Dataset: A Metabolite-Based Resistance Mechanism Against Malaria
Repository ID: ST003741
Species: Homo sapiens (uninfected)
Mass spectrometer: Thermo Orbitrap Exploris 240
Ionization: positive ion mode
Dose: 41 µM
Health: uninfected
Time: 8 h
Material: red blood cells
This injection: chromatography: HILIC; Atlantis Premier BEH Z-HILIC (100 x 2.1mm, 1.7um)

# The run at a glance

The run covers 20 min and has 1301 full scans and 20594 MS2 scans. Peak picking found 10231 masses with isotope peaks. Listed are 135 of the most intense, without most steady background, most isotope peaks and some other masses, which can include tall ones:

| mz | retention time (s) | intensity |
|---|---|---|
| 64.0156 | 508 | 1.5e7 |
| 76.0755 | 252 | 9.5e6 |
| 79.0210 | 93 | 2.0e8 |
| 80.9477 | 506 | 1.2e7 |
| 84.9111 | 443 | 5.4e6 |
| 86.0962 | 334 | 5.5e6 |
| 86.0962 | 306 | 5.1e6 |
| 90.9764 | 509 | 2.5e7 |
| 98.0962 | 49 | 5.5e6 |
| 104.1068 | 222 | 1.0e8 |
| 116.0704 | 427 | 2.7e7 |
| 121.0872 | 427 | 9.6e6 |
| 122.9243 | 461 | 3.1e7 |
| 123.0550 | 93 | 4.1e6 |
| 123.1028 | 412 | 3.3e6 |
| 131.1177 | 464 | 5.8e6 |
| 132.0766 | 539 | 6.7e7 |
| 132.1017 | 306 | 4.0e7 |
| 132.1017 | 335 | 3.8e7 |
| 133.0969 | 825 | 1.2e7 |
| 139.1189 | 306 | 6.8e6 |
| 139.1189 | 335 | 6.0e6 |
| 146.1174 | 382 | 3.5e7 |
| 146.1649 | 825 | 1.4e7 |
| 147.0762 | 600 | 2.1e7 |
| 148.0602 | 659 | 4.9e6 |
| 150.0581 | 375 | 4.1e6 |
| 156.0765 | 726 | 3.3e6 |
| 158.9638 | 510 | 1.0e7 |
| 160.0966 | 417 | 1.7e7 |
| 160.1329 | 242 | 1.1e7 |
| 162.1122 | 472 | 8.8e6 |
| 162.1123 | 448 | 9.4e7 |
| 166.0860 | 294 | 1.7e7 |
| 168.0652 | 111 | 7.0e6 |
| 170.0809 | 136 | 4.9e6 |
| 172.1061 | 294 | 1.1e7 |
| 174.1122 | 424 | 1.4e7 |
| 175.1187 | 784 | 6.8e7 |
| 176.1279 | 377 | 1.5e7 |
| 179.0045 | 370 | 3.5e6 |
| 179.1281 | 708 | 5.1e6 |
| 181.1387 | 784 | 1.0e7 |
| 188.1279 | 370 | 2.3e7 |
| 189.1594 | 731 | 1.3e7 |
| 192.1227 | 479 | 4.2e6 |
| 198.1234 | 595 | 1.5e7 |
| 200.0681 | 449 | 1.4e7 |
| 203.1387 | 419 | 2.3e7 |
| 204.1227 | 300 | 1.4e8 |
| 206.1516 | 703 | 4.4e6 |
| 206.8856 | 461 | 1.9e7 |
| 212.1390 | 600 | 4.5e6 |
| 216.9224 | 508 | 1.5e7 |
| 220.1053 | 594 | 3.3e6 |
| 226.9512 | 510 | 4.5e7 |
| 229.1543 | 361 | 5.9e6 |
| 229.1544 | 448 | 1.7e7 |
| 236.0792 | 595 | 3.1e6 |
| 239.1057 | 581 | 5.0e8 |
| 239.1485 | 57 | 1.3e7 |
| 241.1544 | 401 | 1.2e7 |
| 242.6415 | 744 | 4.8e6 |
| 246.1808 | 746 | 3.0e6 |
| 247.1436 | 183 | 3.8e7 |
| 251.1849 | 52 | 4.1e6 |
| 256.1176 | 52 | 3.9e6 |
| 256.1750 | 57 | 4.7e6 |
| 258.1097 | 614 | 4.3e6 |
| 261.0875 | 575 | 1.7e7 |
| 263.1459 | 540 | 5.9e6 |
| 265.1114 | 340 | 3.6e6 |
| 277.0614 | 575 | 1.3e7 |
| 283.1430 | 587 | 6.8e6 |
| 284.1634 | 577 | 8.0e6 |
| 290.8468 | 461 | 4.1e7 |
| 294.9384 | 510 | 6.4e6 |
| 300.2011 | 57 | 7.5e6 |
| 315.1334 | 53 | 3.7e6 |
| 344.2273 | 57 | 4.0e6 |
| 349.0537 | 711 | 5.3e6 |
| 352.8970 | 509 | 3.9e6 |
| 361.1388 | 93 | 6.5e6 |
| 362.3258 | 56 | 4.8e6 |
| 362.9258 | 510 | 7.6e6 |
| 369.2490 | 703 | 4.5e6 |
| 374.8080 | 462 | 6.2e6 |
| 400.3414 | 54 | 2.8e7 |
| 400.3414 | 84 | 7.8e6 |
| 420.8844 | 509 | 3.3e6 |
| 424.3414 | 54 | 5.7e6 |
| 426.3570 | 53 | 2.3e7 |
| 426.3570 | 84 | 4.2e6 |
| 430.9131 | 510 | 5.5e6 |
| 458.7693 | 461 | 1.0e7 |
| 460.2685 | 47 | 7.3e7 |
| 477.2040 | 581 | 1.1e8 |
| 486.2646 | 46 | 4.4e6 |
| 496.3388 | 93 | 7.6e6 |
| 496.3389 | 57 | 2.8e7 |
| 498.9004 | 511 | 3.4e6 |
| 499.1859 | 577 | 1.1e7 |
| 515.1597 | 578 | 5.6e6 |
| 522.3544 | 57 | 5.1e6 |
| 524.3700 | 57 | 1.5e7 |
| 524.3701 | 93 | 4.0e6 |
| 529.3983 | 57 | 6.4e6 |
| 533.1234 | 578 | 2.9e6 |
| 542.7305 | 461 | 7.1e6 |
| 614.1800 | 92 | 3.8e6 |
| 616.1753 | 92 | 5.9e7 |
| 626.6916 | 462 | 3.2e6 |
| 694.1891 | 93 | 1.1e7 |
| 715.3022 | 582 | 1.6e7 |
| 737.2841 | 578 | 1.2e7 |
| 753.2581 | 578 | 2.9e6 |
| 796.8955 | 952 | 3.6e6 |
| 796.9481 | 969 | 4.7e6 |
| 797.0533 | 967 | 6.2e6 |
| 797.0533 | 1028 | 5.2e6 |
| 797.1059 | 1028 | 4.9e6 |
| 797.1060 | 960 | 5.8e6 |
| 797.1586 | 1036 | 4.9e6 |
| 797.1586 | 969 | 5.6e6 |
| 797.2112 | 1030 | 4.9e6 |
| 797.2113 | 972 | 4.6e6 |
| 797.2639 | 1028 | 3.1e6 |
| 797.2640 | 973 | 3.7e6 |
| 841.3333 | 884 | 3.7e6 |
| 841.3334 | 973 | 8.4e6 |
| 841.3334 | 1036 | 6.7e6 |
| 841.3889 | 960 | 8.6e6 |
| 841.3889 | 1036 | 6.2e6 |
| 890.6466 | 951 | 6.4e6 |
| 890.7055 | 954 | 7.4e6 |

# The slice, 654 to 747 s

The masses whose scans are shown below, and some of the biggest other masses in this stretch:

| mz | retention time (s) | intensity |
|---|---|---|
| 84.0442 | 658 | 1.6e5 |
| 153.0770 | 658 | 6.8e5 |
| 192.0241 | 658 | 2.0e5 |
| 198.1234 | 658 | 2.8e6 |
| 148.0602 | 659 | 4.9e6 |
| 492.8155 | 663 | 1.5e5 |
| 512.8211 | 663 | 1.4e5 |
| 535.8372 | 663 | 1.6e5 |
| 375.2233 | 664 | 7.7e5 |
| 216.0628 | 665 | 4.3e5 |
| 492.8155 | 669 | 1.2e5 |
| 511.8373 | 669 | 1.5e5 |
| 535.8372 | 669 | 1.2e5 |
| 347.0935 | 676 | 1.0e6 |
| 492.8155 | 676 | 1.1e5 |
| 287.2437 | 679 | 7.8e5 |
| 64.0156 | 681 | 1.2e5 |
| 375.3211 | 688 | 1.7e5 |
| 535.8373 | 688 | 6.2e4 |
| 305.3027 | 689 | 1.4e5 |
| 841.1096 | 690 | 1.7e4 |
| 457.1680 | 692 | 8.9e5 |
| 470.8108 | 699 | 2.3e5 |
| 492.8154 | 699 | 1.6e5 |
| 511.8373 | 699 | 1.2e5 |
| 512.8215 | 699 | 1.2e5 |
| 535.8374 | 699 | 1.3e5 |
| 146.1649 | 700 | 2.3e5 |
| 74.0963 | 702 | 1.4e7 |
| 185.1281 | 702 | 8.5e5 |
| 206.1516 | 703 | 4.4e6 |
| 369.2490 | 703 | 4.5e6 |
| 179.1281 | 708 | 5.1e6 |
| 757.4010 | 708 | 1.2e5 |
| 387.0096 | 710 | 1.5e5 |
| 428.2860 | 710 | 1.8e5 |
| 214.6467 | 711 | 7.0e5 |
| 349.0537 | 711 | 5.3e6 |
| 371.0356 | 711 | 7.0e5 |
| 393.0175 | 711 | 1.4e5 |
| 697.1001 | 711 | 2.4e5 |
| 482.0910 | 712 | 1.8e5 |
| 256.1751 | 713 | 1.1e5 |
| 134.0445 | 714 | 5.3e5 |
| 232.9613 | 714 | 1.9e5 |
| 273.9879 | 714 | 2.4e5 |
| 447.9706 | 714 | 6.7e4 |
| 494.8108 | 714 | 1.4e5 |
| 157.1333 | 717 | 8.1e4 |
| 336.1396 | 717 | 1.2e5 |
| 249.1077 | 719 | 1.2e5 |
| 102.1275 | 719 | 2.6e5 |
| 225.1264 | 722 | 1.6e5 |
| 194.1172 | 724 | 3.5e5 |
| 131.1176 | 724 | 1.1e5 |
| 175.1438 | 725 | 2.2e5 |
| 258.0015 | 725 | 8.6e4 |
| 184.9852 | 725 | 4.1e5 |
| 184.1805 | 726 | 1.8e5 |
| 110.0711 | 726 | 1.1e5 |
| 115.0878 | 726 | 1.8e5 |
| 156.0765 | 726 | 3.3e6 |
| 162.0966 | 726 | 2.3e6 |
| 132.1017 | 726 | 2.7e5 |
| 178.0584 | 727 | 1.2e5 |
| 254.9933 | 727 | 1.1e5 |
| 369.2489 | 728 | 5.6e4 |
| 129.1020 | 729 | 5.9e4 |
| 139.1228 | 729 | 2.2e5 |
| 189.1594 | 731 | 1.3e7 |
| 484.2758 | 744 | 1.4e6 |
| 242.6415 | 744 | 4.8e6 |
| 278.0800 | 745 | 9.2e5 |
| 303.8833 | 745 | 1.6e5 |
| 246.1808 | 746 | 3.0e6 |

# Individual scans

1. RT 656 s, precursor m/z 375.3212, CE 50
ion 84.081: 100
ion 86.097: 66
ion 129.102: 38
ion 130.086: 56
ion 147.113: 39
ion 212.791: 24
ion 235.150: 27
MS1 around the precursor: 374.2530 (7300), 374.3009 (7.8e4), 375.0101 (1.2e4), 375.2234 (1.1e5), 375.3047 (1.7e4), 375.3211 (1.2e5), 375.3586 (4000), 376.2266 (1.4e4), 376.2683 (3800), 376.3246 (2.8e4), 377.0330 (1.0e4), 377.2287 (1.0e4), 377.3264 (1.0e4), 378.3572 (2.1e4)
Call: Ion formula probably C20H43N2O4+. This scan alone may not settle the call. The spectrum may be mixed.
Peaks: m/z 84.081 C5H10N+; m/z 86.097 C5H12N+; m/z 129.102 C6H13N2O+; m/z 130.086 C6H12NO2+; m/z 147.113 C6H15N2O2+

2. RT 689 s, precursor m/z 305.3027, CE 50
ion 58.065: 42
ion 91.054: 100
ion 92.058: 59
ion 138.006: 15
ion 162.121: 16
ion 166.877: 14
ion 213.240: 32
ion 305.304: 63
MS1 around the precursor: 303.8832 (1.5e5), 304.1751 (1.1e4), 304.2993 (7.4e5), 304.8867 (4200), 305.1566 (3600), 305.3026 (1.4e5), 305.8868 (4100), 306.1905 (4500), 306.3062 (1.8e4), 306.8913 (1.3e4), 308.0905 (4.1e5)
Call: Benzododecinium, CCCCCCCCCCCC[N+](C)(C)Cc1ccccc1 or a close isomer (C21H38N, [M]+). The selected precursor is its M+1 isotope peak.

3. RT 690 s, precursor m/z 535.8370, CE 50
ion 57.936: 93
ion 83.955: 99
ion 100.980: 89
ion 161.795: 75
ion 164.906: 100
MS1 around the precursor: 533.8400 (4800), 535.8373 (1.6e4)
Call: Reads as inorganic or metal-containing ion.

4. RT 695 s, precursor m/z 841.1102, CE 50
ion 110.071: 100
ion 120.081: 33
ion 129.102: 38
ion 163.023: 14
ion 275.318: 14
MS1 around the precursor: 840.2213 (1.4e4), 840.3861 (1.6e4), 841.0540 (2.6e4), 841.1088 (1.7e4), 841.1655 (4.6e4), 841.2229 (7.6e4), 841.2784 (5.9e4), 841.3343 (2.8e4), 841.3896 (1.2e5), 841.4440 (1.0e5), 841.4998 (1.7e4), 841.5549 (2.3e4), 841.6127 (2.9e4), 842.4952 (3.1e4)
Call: Low-mass fragments fit 129.102 C6H13N2O+, 120.081 C8H10N+, 110.071 C5H8N3+. Possible markers: 120.081 (phenylalanine immonium), 110.071 (histidine immonium). No confident formula. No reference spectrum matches. The spectrum may be mixed.

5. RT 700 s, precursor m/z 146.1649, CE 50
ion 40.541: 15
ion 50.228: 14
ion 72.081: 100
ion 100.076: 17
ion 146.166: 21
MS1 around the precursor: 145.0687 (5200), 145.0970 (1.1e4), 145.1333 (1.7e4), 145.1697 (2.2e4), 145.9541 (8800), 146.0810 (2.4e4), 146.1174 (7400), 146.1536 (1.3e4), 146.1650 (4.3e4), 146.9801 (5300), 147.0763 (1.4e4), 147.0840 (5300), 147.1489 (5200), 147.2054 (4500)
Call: Likely spermidine, NCCCCNCCCN (C7H19N3, [M+H]+). This scan alone may not settle the call. The spectrum may be mixed.
Candidates for C7H19N3 [M+H]+, with the chance of each: spermidine, NCCCCNCCCN, p=87%; none of these, p=13%
Peaks: m/z 72.081 C4H10N+; m/z 146.166 precursor

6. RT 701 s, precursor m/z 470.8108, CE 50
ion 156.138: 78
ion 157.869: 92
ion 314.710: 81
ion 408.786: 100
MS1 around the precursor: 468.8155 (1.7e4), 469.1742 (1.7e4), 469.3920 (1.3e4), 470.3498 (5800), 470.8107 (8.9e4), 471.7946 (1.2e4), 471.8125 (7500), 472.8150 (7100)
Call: Reads as inorganic or metal-containing ion.

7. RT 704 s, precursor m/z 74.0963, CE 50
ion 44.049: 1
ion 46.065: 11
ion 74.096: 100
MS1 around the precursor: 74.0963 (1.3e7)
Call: The ion is C4H12N+. Possibly formed in the source.
Peaks: m/z 44.049 C2H6N+; m/z 46.065 C2H8N+; m/z 74.096 precursor

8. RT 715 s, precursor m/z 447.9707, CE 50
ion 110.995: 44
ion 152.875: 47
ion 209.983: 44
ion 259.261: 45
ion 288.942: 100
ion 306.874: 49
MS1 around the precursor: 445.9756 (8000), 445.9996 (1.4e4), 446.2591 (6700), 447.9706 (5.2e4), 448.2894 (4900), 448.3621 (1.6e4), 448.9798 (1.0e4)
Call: Reads as inorganic or metal-containing ion.

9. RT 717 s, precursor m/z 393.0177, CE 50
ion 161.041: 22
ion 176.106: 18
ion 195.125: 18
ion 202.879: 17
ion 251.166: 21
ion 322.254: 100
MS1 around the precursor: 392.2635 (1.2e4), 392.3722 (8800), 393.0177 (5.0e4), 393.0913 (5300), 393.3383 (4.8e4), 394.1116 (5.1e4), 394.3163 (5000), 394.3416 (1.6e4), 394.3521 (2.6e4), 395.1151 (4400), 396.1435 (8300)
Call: Reads as inorganic or metal-containing ion. This scan alone may not settle the call. The spectrum may be mixed.

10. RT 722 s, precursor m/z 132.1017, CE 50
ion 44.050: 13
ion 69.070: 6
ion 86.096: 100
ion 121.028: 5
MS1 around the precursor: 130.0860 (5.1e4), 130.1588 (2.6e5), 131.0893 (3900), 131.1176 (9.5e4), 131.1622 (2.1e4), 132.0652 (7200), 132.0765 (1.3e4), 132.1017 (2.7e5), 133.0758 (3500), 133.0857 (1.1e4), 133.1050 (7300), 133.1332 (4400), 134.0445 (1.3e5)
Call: Likely Leucine, CC(C)CC(N)C(=O)O or a close isomer (C6H13NO2, [M+H]+).
Peaks: m/z 44.050 C2H6N+; m/z 69.070 C5H9+; m/z 86.096 C5H12N+

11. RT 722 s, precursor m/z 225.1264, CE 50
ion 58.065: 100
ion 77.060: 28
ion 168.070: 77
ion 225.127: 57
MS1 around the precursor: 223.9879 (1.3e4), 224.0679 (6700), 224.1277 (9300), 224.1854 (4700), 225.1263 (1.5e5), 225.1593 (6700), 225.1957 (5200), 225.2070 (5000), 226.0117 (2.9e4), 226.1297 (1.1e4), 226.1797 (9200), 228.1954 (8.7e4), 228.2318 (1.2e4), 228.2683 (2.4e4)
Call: Ion formula probably C8H21N2O3S+.
Candidates for C8H21N2O3S [M]+, with the chance of each: 3-aminopropyl-dimethyl-(3-sulfopropyl)azanium, C[N+](C)(CCCN)CCCS(=O)(=O)O, p=16%; none of these, p=84%
Peaks: m/z 58.065 C3H8N+; m/z 77.060 C3H9O2+; m/z 168.070 C5H14NO3S+; m/z 225.127 precursor

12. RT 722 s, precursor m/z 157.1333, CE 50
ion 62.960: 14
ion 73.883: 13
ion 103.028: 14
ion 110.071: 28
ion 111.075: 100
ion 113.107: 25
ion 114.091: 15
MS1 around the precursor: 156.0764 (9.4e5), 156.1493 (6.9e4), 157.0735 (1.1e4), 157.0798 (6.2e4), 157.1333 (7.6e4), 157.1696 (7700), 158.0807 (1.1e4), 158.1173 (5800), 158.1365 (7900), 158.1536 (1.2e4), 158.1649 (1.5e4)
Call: Ion formula probably C8H17N2O+. This scan alone may not settle the call. Some main peaks are unassigned, so the spectrum may be mixed. The spectrum may be mixed.

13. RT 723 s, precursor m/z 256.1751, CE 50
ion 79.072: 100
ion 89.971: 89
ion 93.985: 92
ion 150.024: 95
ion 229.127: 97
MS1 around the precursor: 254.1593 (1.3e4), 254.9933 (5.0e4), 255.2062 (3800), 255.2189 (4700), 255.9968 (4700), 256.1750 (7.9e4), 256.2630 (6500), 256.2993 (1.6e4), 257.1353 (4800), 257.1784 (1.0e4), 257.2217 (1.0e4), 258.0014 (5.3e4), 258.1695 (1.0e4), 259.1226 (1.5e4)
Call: The ion is C10H26NO6+. Another ion of the same compound would help confirm this. Some main peaks are unassigned, so the spectrum may be mixed.

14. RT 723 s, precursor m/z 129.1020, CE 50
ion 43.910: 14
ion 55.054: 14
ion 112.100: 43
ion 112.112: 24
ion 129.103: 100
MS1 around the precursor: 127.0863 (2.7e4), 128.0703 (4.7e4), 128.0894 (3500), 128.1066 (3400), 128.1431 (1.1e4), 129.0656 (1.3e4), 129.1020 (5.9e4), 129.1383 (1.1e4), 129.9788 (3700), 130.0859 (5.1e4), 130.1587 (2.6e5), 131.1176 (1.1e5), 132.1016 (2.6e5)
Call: C6H13N2O+; most likely C6H12N2O as [M+H]+. No structure assigned.
Peaks: m/z 55.054 C4H7+; m/z 129.103 precursor

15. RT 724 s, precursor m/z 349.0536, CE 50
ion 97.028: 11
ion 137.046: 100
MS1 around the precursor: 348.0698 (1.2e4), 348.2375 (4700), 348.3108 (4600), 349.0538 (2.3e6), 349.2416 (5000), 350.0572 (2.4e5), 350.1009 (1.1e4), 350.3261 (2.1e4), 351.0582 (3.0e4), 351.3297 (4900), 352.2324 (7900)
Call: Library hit: Inosine-5'-monophosphate; C10H13N4O8P; [M+H]+; c12ncn(C3OC(COP(=O)(O)O)C(O)C3O)c1ncnc2O. A positional isomer or stereoisomer could give the same spectrum.
Peaks: m/z 97.028 C5H5O2+; m/z 137.046 C5H5N4O+

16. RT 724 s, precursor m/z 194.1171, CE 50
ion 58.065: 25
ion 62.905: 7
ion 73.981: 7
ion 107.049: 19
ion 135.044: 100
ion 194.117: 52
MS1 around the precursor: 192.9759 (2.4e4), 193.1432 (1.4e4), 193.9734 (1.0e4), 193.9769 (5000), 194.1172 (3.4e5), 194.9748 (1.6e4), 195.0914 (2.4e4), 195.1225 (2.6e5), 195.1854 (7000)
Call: Losses from the precursor: C3H9N to 135.044. Low-mass fragments fit 107.049 C7H7O+, 58.065 C3H8N+. No confident formula. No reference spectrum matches.

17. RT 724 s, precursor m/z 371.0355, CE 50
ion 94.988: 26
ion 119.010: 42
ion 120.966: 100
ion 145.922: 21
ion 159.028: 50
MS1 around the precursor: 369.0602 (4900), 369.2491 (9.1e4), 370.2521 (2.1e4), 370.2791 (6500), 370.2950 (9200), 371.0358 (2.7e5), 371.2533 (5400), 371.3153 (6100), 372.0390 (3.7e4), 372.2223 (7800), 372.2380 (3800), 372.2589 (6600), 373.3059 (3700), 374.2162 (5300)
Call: Appears at about the same time as scan 15, and the two masses fit one molecule, C10H13N4O8P, as [M+H]+ there and [M+Na]+ here. That would make the ion C10H13N4NaO8P+.

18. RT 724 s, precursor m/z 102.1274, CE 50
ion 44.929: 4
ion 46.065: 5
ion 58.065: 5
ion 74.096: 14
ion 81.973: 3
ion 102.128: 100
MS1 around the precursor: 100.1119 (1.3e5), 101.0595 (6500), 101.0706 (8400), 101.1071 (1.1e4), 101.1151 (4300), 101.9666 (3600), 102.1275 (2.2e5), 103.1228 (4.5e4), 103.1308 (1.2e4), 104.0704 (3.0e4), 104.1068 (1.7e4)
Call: C6H16N+; most likely C6H15N as [M+H]+. No structure assigned. Likely class: Organonitrogen compounds.
Candidates for C6H15N [M+H]+, with the chance of each: Triethylamine, CCN(CC)CC, p=41%; hexylamine, CCCCCCN, p=18%; methanidyl(pentan-2-yl)azanium, [CH2-][NH2+]C(C)CCC, p=3%; none of these, p=38%
Peaks: m/z 46.065 C2H8N+; m/z 58.065 C3H8N+; m/z 74.096 C4H12N+; m/z 102.128 precursor

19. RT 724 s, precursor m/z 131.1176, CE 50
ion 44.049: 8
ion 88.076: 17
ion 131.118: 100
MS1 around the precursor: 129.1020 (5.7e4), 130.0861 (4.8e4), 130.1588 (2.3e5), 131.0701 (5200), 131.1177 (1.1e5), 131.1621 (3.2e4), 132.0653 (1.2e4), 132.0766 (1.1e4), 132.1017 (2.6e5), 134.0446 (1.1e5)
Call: C6H15N2O+; most likely C6H14N2O as [M+H]+. No structure assigned. This scan alone may not settle the call.
Peaks: m/z 44.049 C2H6N+; m/z 88.076 C4H10NO+; m/z 131.118 precursor

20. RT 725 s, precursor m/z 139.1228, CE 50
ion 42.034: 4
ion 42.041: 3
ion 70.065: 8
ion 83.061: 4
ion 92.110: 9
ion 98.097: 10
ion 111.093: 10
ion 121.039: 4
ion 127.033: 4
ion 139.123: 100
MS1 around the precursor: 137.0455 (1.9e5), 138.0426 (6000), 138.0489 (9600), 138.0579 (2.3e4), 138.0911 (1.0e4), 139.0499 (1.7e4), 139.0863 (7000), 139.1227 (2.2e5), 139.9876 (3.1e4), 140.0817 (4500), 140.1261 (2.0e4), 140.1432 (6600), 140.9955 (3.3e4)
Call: The ion is C8H15N2+. This scan alone may not settle the call.

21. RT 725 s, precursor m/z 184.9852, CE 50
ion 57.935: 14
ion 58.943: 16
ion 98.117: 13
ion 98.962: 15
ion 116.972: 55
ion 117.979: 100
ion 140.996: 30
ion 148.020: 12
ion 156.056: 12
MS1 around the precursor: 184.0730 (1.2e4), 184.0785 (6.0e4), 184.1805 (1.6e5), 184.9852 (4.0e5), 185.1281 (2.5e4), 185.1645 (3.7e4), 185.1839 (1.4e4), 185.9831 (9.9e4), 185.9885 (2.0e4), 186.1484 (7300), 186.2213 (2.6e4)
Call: Reads as inorganic or metal-containing ion.

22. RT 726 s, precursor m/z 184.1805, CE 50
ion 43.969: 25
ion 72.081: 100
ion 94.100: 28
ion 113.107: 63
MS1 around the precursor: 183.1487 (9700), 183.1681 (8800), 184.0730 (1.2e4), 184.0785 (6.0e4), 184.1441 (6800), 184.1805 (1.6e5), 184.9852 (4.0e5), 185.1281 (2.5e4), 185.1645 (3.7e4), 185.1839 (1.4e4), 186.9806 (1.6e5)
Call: C10H22N3+; most likely C10H21N3 as [M+H]+. No structure assigned.
Peaks: m/z 72.081 C4H10N+; m/z 113.107 C6H13N2+

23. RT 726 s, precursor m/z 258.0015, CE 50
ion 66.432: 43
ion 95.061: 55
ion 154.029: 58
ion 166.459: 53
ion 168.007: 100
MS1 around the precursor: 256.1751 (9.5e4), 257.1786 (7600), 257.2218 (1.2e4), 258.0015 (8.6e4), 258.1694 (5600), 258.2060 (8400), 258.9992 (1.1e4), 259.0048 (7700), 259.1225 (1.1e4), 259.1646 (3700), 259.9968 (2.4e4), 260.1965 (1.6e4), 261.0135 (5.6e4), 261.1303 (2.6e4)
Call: Ion formula probably C6H13NO4PS2+.

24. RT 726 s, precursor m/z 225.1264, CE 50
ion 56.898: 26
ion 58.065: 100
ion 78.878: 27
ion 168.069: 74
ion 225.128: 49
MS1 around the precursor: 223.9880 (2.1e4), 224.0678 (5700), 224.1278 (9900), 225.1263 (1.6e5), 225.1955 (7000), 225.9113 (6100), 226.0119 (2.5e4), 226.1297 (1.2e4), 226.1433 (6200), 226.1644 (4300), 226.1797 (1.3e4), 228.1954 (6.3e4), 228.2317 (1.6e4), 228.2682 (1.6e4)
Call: Ion formula probably C8H21N2O3S+.
Peaks: m/z 58.065 C3H8N+; m/z 168.069 C5H14NO3S+; m/z 225.128 precursor

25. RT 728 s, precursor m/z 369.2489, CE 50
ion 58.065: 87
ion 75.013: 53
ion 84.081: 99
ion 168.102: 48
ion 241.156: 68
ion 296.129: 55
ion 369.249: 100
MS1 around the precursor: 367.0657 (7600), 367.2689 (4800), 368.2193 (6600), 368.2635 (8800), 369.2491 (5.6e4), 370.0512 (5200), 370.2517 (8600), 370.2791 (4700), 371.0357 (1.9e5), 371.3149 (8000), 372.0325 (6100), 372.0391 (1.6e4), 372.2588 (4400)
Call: Ion formula probably C18H33N4O4+. This scan alone may not settle the call.
Peaks: m/z 58.065 C3H8N+; m/z 84.081 C5H10N+; m/z 168.102 C9H14NO2+; m/z 369.249 precursor

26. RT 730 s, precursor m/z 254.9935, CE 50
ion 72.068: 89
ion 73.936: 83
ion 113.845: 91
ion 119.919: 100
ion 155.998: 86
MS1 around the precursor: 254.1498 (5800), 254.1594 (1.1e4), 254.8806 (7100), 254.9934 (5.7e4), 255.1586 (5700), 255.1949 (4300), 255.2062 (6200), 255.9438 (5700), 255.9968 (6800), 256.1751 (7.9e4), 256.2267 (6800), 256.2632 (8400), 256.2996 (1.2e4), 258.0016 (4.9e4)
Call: Reads as inorganic or metal-containing ion.

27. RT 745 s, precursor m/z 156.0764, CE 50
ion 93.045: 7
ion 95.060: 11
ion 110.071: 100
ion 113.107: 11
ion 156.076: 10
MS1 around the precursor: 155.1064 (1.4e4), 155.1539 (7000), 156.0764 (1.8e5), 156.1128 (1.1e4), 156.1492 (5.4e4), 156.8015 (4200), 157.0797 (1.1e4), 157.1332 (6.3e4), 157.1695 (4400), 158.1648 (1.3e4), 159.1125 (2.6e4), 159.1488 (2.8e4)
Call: Best structure, with high confidence: histidine, NC(Cc1c[nH]cn1)C(=O)O (C6H9N3O2, [M+H]+). Likely class: Carboxylic acids and derivatives.
Candidates for C6H9N3O2 [M+H]+, with the chance of each: histidine, NC(Cc1c[nH]cn1)C(=O)O, p=92%; none of these, p=8%
Peaks: m/z 93.045 C5H5N2+; m/z 95.060 C5H7N2+; m/z 110.071 C5H8N3+ histidine immonium; m/z 156.076 precursor

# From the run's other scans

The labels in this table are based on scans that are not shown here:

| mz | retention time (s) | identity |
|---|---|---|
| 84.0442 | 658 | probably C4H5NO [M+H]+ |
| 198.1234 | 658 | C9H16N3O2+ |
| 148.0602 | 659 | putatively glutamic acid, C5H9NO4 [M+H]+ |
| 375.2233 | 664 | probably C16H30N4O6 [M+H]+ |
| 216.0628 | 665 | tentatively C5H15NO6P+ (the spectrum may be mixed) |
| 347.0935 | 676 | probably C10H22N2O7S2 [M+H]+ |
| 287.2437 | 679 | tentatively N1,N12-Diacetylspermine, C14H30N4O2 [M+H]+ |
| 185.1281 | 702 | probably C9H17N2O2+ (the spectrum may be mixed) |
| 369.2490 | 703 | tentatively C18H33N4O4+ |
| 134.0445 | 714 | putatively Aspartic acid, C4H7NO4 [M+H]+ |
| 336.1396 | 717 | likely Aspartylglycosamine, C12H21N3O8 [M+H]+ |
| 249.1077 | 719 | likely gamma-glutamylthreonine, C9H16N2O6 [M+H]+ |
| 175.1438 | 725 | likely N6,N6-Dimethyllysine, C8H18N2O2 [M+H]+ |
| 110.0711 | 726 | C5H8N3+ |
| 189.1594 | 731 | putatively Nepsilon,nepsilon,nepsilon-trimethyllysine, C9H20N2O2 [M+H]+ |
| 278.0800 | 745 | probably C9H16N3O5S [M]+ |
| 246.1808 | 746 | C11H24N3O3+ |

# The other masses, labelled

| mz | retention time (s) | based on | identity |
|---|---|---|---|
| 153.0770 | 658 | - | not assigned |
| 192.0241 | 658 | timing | probably [M+2Na-H]+ of the molecule that gives 148.0602 (putatively glutamic acid) |
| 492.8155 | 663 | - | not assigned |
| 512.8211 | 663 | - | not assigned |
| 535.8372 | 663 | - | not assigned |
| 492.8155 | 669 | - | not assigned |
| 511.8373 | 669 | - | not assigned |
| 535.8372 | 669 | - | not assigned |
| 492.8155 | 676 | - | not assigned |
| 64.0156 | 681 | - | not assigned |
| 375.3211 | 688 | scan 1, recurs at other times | tentatively C20H43N2O4+ (the spectrum may be mixed) (perhaps background, or a peak's tail) |
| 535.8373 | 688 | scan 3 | probably an inorganic or metal-containing ion |
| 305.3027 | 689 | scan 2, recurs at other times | perhaps an isotope peak of C21H38N+ (perhaps background, or a peak's tail) |
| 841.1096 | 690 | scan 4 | not assigned |
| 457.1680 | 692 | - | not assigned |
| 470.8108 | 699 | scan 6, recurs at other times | probably an inorganic or metal-containing ion (perhaps background, or a peak's tail) |
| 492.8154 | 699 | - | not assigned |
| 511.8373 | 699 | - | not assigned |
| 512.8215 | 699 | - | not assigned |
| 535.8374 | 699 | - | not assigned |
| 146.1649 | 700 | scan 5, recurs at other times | likely spermidine, C7H19N3 [M+H]+ (the spectrum may be mixed) (perhaps background, or a peak's tail) |
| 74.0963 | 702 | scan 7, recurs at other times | C4H12N+ (perhaps background, or a peak's tail) |
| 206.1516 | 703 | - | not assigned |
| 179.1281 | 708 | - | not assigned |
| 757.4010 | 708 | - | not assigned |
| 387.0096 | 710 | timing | probably [M+K]+ of the molecule that gives 349.0537 (putatively Inosine-5'-monophosphate) |
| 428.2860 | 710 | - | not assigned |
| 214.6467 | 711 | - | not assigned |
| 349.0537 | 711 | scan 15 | putatively Inosine-5'-monophosphate, C10H13N4O8P [M+H]+ |
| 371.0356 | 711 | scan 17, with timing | probably [M+Na]+ of the molecule that gives 349.0537 (putatively Inosine-5'-monophosphate) |
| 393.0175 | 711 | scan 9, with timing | probably [M+2Na-H]+ of the molecule that gives 349.0537 (putatively Inosine-5'-monophosphate) |
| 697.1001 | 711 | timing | probably [2M+H]+ of the molecule that gives 349.0537 (putatively Inosine-5'-monophosphate) |
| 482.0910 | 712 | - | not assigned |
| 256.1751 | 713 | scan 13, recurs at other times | probably C10H26NO6+ (the spectrum may be mixed) (perhaps background, or a peak's tail) |
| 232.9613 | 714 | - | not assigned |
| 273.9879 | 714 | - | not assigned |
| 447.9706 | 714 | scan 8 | probably an inorganic or metal-containing ion |
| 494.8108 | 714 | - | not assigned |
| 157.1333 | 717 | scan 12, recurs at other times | tentatively C8H17N2O+ (the spectrum may be mixed) (perhaps background, or a peak's tail) |
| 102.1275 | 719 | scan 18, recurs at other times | probably C6H15N [M+H]+ (perhaps background, or a peak's tail) |
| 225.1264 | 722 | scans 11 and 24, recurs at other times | tentatively C8H21N2O3S+ (perhaps background, or a peak's tail) |
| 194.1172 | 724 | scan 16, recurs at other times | not assigned (perhaps background, or a peak's tail) |
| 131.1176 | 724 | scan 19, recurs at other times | probably C6H14N2O [M+H]+ (perhaps background, or a peak's tail) |
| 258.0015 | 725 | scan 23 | tentatively C6H13NO4PS2+ |
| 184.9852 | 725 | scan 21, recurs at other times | probably an inorganic or metal-containing ion (perhaps background, or a peak's tail) |
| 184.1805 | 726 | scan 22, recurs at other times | probably C10H21N3 [M+H]+ (perhaps background, or a peak's tail) |
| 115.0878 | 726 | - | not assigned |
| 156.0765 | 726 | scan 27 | histidine, C6H9N3O2 [M+H]+ |
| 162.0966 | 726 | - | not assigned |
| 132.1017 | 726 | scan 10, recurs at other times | likely Leucine or an isomer, C6H13NO2 [M+H]+ (perhaps background, or a peak's tail) |
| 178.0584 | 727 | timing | probably [M+Na]+ of the molecule that gives 156.0765 (histidine) |
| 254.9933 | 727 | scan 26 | probably an inorganic or metal-containing ion |
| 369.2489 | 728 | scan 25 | tentatively C18H33N4O4+ |
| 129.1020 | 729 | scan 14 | probably C6H12N2O [M+H]+ |
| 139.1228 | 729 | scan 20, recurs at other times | probably C8H15N2+ (perhaps background, or a peak's tail) |
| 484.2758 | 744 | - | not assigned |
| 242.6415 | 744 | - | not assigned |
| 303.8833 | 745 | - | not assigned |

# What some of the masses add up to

- At 659 s, 2 masses probably come from one molecule, putatively glutamic acid (C5H9NO4): 148.0602 [M+H]+ and 192.0241 [M+2Na-H]+.
- At 711 s, 5 masses probably come from one molecule, putatively Inosine-5'-monophosphate (C10H13N4O8P): 349.0537 [M+H]+, 371.0356 [M+Na]+, 387.0096 [M+K]+, 393.0175 [M+2Na-H]+ and 697.1001 [2M+H]+.
- At 726 s, 2 masses probably come from one molecule, histidine (C6H9N3O2): 156.0765 [M+H]+ and 178.0584 [M+Na]+.